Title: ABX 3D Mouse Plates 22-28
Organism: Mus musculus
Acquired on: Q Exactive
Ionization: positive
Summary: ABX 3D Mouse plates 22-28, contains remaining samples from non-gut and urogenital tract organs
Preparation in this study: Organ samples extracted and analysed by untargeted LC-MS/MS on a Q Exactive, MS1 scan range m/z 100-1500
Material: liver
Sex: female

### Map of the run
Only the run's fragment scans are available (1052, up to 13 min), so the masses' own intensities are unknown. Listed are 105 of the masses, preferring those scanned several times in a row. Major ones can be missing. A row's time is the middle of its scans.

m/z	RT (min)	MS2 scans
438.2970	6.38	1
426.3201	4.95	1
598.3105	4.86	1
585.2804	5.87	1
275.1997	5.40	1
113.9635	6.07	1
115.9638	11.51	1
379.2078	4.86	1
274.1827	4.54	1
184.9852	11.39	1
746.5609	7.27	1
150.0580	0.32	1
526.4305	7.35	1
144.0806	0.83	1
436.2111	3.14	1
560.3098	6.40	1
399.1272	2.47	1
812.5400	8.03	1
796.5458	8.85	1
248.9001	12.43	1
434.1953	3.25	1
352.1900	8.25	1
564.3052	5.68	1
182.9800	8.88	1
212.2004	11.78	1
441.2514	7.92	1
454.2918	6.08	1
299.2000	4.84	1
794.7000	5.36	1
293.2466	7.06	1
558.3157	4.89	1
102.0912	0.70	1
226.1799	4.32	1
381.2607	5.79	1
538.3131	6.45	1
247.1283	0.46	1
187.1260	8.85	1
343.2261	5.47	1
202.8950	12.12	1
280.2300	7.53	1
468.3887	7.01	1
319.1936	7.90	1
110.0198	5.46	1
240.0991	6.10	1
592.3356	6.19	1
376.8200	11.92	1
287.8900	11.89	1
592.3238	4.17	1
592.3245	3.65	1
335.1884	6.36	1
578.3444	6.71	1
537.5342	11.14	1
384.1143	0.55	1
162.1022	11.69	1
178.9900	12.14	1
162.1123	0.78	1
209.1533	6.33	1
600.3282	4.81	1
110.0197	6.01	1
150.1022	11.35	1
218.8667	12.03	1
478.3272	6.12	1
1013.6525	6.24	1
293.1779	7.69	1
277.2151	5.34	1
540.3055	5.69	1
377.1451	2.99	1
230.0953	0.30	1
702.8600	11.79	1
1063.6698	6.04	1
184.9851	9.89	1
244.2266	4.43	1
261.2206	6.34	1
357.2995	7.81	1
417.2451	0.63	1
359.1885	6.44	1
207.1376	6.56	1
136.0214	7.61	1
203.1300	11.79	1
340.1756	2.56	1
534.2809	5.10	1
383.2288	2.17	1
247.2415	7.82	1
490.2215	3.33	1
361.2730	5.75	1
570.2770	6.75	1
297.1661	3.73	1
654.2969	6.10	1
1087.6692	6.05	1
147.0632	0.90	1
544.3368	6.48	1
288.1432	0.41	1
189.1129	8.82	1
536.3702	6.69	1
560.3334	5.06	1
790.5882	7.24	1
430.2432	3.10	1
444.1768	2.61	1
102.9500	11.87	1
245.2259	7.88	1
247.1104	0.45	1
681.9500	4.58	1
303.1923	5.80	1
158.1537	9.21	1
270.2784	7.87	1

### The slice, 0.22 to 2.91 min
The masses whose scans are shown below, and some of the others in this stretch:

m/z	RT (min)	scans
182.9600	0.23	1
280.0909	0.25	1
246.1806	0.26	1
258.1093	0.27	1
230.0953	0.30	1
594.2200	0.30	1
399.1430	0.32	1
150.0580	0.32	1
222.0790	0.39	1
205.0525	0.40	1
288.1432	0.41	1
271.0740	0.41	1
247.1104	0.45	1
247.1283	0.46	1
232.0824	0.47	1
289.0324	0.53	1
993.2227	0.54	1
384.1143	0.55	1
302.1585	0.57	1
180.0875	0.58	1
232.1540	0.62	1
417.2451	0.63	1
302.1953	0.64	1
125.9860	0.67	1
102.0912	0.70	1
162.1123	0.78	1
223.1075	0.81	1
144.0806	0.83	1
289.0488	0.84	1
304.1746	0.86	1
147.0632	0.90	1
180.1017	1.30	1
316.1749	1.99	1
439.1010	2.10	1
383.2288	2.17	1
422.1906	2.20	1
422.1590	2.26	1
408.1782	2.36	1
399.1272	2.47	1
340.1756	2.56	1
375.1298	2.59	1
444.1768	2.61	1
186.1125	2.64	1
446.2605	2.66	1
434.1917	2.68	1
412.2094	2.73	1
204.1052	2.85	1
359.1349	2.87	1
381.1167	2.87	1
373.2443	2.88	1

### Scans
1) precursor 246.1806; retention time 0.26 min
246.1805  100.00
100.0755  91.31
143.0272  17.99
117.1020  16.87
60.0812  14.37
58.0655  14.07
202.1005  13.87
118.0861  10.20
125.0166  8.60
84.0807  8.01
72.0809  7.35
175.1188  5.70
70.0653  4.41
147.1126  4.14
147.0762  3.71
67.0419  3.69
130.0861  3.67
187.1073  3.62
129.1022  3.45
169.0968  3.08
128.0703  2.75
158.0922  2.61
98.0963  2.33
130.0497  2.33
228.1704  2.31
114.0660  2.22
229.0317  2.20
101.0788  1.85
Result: Ion formula C11H24N3O3+; adduct and structure open. (p = 0.93). Class: Carboxylic acids and derivatives.
Peak formulas, by exact mass:
58.0655 C3H8N+
60.0812 C3H10N+
70.0653 C4H8N+
72.0809 C4H10N+
84.0807 C5H10N+
100.0755 C5H10NO+
117.1020 C5H13N2O+
118.0861 C5H12NO2+
130.0861 C6H12NO2+
147.0762 C5H11N2O3+ (C6H13N lost)
147.1126 C6H15N2O2+ (C5H9NO lost)
246.1805 precursor
Candidates for C11H24N3O3 [M]+, with the chance of each:
C[N+](C)(C)CC(=O)NC(CCCCN)C(=O)O (in silico): 0.21
C[N+](C)(C)CC(=O)NCCCCC(N)C(=O)O: 0.04
other: 0.75

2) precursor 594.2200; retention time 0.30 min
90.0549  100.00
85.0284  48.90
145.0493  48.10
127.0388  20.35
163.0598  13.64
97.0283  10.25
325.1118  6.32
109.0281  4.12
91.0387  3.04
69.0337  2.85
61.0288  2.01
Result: Ion formula C21H40NO18+; adduct and structure open. (p = 0.93). Class: Organooxygen compounds.
Peak formulas, by exact mass:
85.0284 C4H5O2+
97.0283 C5H5O2+
109.0281 C6H5O2+
127.0388 C6H7O3+
145.0493 C6H9O4+
163.0598 C6H11O5+
325.1118 C12H21O10+

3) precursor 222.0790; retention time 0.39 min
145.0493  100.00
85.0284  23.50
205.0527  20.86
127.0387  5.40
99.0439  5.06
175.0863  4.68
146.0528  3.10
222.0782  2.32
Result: Ion formula C8H16NO4S+; adduct and structure open. (p = 0.97).
Peak formulas, by exact mass:
85.0284 C4H5O2+
99.0439 C5H7O2+
127.0387 C6H7O3+
145.0493 C6H9O4+ (C2H7NS lost)
205.0527 C8H13O4S+ (NH3 lost)
222.0782 precursor

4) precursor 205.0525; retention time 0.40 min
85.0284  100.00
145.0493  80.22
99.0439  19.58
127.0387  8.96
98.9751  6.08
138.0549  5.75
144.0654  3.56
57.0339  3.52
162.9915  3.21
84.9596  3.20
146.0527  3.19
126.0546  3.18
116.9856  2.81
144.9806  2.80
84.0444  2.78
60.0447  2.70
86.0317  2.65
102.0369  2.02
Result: Ion formula C8H13O4S+; adduct and structure open. Another ion of the same compound would help confirm this. (p = 0.95).
Peak formulas, by exact mass:
85.0284 C4H5O2+
98.9751 H3O4S+
99.0439 C5H7O2+
127.0387 C6H7O3+ (C2H6OS lost)
145.0493 C6H9O4+ (C2H4S lost)

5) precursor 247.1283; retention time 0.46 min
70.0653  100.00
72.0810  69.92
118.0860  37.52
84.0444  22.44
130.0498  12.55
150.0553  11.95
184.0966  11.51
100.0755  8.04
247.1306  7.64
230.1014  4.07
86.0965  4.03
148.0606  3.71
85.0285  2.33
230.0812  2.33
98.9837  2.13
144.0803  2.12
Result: Likely formula C10H18N2O5 ([M+H]+, ion C10H19N2O5+). (p = 0.97). Class: Carboxylic acids and derivatives.
Peak formulas, by exact mass:
70.0653 C4H8N+
72.0810 C4H10N+
84.0444 C4H6NO+
86.0965 C5H12N+
100.0755 C5H10NO+
118.0860 C5H12NO2+
130.0498 C5H8NO3+
150.0553 C8H8NO2+
184.0966 C9H14NO3+ (CH5NO2 lost)
230.1014 C10H16NO5+ (NH3 lost)
247.1306 precursor
Candidates for C10H18N2O5 [M+H]+, with the chance of each:
gamma-glutamylvaline, CC(C)C(NC(=O)CCC(N)C(=O)O)C(=O)O: 0.47
H-glu-val-oh, CC(C)C(NC(=O)C(N)CCC(=O)O)C(=O)O: 0.06
2-amino-5-[[(1S)-1-carboxybutyl]amino]-5-oxopentanoic acid, CCCC(NC(=O)CCC(N)C(=O)O)C(=O)O: 0.05
other: 0.42

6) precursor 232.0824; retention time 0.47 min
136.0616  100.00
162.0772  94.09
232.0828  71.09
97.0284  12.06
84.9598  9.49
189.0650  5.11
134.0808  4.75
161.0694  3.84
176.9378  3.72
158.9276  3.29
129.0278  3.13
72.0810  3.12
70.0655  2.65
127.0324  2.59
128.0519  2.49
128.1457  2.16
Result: Ion formula C10H10N5O2+; adduct and structure open. (p = 0.98). Class: Imidazopyrimidines.
Peak formulas, by exact mass:
97.0284 C5H5O2+
136.0616 C5H6N5+ (C5H4O2 lost)
162.0772 C7H8N5+ (C3H2O2 lost)
232.0828 precursor

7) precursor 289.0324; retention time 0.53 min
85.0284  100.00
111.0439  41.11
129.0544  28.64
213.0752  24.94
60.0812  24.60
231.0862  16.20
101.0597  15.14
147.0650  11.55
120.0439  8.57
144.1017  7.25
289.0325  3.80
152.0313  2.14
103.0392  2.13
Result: Fragments with one fitting formula: 147.0650 C6H11O4+, 129.0544 C6H9O3+, 111.0439 C6H7O2+, 101.0597 C5H9O2+, 85.0284 C4H5O2+, 60.0812 C3H10N+. Commonly read as 85.0284 (the acylcarnitine marker), though other structures fit. Ranked ion formulas (unconfirmed): C8H10N4O6P+, score 0.31. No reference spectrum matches.

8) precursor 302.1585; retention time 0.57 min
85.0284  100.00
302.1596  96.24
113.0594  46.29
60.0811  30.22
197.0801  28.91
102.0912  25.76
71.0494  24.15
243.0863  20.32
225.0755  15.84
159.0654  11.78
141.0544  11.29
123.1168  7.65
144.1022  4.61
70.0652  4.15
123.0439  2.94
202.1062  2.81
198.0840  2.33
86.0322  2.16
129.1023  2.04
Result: Lipid: CAR 7:2;O2 (C14H23NO6, [M+H]+). The places of the oxygens and of any double bond are not determined.
Peak formulas, by exact mass:
60.0811 C3H10N+
70.0652 C4H8N+
71.0494 C4H7O+
85.0284 C4H5O2+
102.0912 C5H12NO+
113.0594 C6H9O2+
123.1168 C9H15+
141.0544 C7H9O3+
144.1022 C7H14NO2+
159.0654 C7H11O4+
197.0801 C10H13O4+
225.0755 C11H13O5+
243.0863 C11H15O6+ (C3H9N lost)
302.1596 precursor

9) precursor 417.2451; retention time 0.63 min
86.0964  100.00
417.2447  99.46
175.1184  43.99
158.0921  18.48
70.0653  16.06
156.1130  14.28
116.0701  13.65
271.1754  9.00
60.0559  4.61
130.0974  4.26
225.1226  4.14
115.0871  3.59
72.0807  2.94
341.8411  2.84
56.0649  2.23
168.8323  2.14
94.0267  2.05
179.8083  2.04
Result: Likely formula C17H32N6O6 ([M+H]+, ion C17H33N6O6+). (p = 0.97). Class: Polypeptides.
Peak formulas, by exact mass:
70.0653 C4H8N+
86.0964 C5H12N+
116.0701 C5H10NO2+
130.0974 C5H12N3O+
156.1130 C7H14N3O+
158.0921 C6H12N3O2+
175.1184 C6H15N4O2+
225.1226 C11H17N2O3+
271.1754 C12H23N4O3+
417.2447 precursor

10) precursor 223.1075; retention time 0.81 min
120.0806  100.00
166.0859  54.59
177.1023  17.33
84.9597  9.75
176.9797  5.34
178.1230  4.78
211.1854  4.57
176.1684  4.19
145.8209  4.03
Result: [M+H]+ of C11H14N2O3: Glycyl-phenylalanine, NCC(=O)NC(Cc1ccccc1)C(=O)O, or an isomer much like it. (p = 0.92). Class: Carboxylic acids and derivatives.
Peak formulas, by exact mass:
120.0806 C8H10N+
166.0859 C9H12NO2+ (C2H3NO lost)
177.1023 C10H13N2O+ (CH2O2 lost)

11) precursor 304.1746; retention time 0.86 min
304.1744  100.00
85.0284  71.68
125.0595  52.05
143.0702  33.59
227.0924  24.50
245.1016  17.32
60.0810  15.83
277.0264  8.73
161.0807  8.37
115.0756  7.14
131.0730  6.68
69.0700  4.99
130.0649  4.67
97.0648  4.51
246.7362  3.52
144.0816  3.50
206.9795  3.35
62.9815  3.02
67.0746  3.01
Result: Lipid: CAR 7:1;O2 (C14H25NO6, [M+H]+).
Peak formulas, by exact mass:
60.0810 C3H10N+
69.0700 C5H9+
85.0284 C4H5O2+
97.0648 C6H9O+
115.0756 C6H11O2+
125.0595 C7H9O2+
130.0649 C9H8N+
143.0702 C7H11O3+
144.0816 C10H10N+
161.0807 C7H13O4+
245.1016 C11H17O6+ (C3H9N lost)
304.1744 precursor

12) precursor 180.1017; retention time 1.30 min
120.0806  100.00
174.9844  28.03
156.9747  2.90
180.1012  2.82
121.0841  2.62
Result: Likely formula C10H13NO2 ([M+H]+, ion C10H14NO2+). (p = 0.98).
Peak formulas, by exact mass:
120.0806 C8H10N+ (C2H4O2 lost)
180.1012 precursor
Candidates for C10H13NO2 [M+H]+, with the chance of each:
Methyl l-phenylalaninate, COC(=O)C(N)Cc1ccccc1: 0.32
other: 0.68

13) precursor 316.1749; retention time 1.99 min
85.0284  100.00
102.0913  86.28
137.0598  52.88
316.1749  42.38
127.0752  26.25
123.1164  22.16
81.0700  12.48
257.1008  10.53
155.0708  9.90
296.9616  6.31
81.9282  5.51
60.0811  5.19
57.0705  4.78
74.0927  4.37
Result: CAR 8:2;O2, C15H25NO6, [M+H]+; acylcarnitine by its class-specific fragments.
Peak formulas, by exact mass:
57.0705 C4H9+
60.0811 C3H10N+
81.0700 C6H9+
85.0284 C4H5O2+
102.0913 C5H12NO+
123.1164 C9H15+
127.0752 C7H11O2+
137.0598 C8H9O2+
155.0708 C8H11O3+
257.1008 C12H17O6+ (C3H9N lost)
316.1749 precursor

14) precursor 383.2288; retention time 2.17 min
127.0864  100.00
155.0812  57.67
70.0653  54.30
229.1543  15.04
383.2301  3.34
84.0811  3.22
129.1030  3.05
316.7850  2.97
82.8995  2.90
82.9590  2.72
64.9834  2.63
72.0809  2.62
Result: Likely formula C18H30N4O5 ([M+H]+, ion C18H31N4O5+). (p = 1.00). Class: Polypeptides.
Peak formulas, by exact mass:
70.0653 C4H8N+
127.0864 C6H11N2O+
155.0812 C7H11N2O2+
229.1543 C11H21N2O3+
383.2301 precursor
Candidates for C18H30N4O5 [M+H]+, with the chance of each:
CC(C)CC(NC(=O)C1CCCN1C(=O)C1CCCN1C(=O)CN)C(=O)O (in silico): 0.10
CCC(C)C(NC(=O)C1CCCN1C(=O)C1CCCN1C(=O)CN)C(=O)O (in silico): 0.06
other: 0.84

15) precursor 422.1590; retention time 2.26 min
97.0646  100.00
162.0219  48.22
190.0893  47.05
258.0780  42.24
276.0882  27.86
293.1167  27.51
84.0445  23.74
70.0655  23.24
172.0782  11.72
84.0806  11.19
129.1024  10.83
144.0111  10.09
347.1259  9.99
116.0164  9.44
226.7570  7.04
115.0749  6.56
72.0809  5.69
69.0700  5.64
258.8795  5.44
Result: Likely formula C16H27N3O8S ([M+H]+, ion C16H28N3O8S+). (p = 0.92). Class: Carboxylic acids and derivatives.
Peak formulas, by exact mass:
69.0700 C5H9+
70.0655 C4H8N+
72.0809 C4H10N+
84.0445 C4H6NO+
84.0806 C5H10N+
97.0646 C6H9O+
115.0749 C6H11O2+
116.0164 C4H6NOS+
129.1024 C6H13N2O+
144.0111 C5H6NO2S+
162.0219 C5H8NO3S+
172.0782 C8H14NOS+
190.0893 C8H16NO2S+
293.1167 C11H21N2O5S+
347.1259 C14H23N2O6S+ (C2H5NO2 lost)
Candidates for C16H27N3O8S [M+H]+, with the chance of each:
CCCC(CC(=O)O)SCC(NC(=O)CCC(N)C(=O)O)C(=O)NCC(=O)O (in silico): 0.11
CCC(O)C(CC=O)SCC(NC(=O)CCC(N)C(=O)O)C(=O)NCC(=O)O (in silico): 0.03
other: 0.86

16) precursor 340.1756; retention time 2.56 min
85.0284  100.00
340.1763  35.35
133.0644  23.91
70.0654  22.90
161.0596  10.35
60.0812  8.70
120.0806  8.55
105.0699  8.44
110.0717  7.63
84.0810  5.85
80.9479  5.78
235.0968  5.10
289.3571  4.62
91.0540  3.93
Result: Ion formula probably C17H26NO6+. (p = 0.57).
Peak formulas, by exact mass:
60.0812 C3H10N+
70.0654 C4H8N+
84.0810 C5H10N+
85.0284 C4H5O2+
105.0699 C8H9+
120.0806 C8H10N+
133.0644 C9H9O+
161.0596 C10H9O2+
235.0968 C13H15O4+
340.1763 precursor

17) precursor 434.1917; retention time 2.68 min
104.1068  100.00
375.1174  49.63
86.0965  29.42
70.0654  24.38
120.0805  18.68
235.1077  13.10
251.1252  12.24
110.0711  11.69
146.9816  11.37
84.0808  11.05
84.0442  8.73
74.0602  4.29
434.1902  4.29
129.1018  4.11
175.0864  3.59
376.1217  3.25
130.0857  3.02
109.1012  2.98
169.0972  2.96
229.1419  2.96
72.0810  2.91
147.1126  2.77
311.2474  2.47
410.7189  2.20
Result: Tentatively the lipid LPC 9:1;O (C17H34NO8P, [M+Na]+). (p = 0.92).
Peak formulas, by exact mass:
70.0654 C4H8N+
74.0602 C3H8NO+
84.0442 C4H6NO+
84.0808 C5H10N+
86.0965 C5H12N+
104.1068 C5H14NO+
120.0805 C8H10N+
146.9816 C2H5NaO4P+
251.1252 C12H20NaO4+
375.1174 C14H25NaO8P+ (C3H9N lost)
434.1902 precursor

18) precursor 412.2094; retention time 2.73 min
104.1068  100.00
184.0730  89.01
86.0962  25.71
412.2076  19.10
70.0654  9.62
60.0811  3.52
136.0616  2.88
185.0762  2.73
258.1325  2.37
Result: Comes out with scan 17, and together they fit one molecule, C17H34NO8P, as [M+Na]+ there and [M+H]+ here. That would make the ion C17H35NO8P+.
Peak formulas, by exact mass:
70.0654 C4H8N+
86.0962 C5H12N+
104.1068 C5H14NO+
184.0730 C5H15NO4P+
412.2076 precursor

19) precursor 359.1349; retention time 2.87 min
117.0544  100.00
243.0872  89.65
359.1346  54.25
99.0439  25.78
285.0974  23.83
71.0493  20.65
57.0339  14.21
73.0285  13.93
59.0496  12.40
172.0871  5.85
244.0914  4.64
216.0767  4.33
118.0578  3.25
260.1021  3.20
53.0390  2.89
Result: Tentatively CC(=O)C(O)C(O)Cn1c2nc(=O)[nH]c(=O)c-2nc2cc(C)c(C)cc21 or a related isomer (C17H18N4O5, [M+H]+). (p = 0.50).
Peak formulas, by exact mass:
57.0339 C3H5O+
59.0496 C3H7O+
71.0493 C4H7O+
73.0285 C3H5O2+
99.0439 C5H7O2+
117.0544 C5H9O3+
172.0871 C10H10N3+
216.0767 C11H10N3O2+
243.0872 C12H11N4O2+
285.0974 C14H13N4O3+ (C3H6O2 lost)
359.1346 precursor
Candidates, with the chance of each:
CC(=O)C(O)C(O)Cn1c2nc(=O)[nH]c(=O)c-2nc2cc(C)c(C)cc21 as [M+H]+: 0.17
Cc1cc2nc3c(=O)[nH]c(=O)nc-3n(CC3OCC(O)C3O)c2cc1C as [M+H]+: 0.15
Riboflavin, Cc1cc2nc3c(=O)[nH]c(=O)nc-3n(CC(O)C(O)C(O)CO)c2cc1C as [M+H-H2O]+: 0.05
Cc1cc2nc3c(=O)[nH]c(=O)nc-3n(CC(O)C3COCO3)c2cc1C as [M+H]+: 0.04
other: 0.59

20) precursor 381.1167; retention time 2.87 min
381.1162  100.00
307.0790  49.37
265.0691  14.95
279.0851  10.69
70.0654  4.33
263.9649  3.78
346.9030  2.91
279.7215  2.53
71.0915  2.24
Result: Appears at about the same time as scan 19, and the two masses fit one molecule, C17H18N4O5, as [M+H]+ there and [M+Na]+ here. So this ion is probably C17H18N4NaO5+.
Peak formulas, by exact mass:
70.0654 C4H8N+
265.0691 C12H10N4NaO2+
279.0851 C13H12N4NaO2+
307.0790 C14H12N4NaO3+ (C3H6O2 lost)
381.1162 precursor

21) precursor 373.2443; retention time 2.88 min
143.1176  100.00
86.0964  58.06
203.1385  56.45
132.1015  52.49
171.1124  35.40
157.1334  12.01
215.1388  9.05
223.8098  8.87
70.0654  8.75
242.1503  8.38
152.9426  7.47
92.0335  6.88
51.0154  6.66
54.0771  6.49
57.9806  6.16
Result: Likely formula C17H32N4O5 ([M+H]+, ion C17H33N4O5+). (p = 0.98).
Peak formulas, by exact mass:
70.0654 C4H8N+
86.0964 C5H12N+
92.0335 C2H6NO3+
132.1015 C6H14NO2+
143.1176 C7H15N2O+
157.1334 C8H17N2O+
171.1124 C8H15N2O2+
203.1385 C9H19N2O3+
215.1388 C10H19N2O3+
242.1503 C11H20N3O3+

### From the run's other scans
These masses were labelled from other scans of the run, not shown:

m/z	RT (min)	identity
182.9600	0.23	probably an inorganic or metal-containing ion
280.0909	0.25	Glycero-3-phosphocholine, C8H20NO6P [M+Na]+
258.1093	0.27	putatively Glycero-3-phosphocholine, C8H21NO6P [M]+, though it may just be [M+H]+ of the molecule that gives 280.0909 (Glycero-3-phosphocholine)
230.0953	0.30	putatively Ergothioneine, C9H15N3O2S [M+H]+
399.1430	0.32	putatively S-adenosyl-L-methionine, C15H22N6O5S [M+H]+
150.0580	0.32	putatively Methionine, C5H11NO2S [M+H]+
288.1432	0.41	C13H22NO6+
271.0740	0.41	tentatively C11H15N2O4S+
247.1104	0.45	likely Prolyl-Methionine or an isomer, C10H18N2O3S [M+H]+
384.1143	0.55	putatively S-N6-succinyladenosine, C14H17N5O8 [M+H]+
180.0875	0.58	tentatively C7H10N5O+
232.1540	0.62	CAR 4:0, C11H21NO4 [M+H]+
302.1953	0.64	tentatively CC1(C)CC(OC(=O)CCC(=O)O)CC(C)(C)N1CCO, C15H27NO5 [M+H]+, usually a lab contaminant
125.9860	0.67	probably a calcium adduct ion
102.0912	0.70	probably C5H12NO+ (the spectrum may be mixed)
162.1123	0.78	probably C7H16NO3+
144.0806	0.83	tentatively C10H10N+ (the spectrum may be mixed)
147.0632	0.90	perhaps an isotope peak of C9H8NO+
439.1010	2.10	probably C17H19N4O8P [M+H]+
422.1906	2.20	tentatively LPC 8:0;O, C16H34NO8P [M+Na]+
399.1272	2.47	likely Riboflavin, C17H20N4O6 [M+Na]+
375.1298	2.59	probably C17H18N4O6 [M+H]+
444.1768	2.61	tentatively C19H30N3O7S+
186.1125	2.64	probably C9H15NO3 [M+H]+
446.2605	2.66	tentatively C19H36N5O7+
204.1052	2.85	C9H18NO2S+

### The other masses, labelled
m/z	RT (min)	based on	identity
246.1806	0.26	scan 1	C11H24N3O3+
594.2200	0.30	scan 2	C21H40NO18+
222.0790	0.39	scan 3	C8H16NO4S+
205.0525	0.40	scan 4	probably C8H13O4S+
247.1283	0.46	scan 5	probably C10H18N2O5 [M+H]+
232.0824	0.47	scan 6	C10H10N5O2+
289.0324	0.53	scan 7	unknown
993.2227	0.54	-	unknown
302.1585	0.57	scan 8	CAR 7:2;O2, C14H23NO6 [M+H]+
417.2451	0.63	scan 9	probably C17H32N6O6 [M+H]+
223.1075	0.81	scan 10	Glycyl-phenylalanine or an isomer, C11H14N2O3 [M+H]+
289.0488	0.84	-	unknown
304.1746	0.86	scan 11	CAR 7:1;O2, C14H25NO6 [M+H]+
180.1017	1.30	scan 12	probably C10H13NO2 [M+H]+
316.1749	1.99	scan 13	CAR 8:2;O2, C15H25NO6 [M+H]+
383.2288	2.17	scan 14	probably C18H30N4O5 [M+H]+
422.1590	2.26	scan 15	probably C16H27N3O8S [M+H]+
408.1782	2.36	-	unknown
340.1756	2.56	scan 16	tentatively C17H26NO6+
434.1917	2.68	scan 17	tentatively LPC 9:1;O, C17H34NO8P [M+Na]+
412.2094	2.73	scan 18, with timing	probably [M+H]+ of the molecule that gives 434.1917 (tentatively LPC 9:1;O)
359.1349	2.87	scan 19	tentatively CC(=O)C(O)C(O)Cn1c2nc(=O)[nH]c(=O)c-2nc2cc(C)c(C)cc21 or an isomer, C17H18N4O5 [M+H]+
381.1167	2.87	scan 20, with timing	probably [M+Na]+ of the molecule that gives 359.1349 (C17H18N4O5)
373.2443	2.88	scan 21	probably C17H32N4O5 [M+H]+

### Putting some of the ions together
- At 2.68 min, 2 masses probably come from one molecule, tentatively LPC 9:1;O (C17H34NO8P): 434.1917 [M+Na]+ and 412.2094 [M+H]+.
- At 2.87 min, 2 masses probably come from one molecule, tentatively CC(=O)C(O)C(O)Cn1c2nc(=O)[nH]c(=O)c-2nc2cc(C)c(C)cc21 or an isomer (C17H18N4O5): 359.1349 [M+H]+ and 381.1167 [M+Na]+.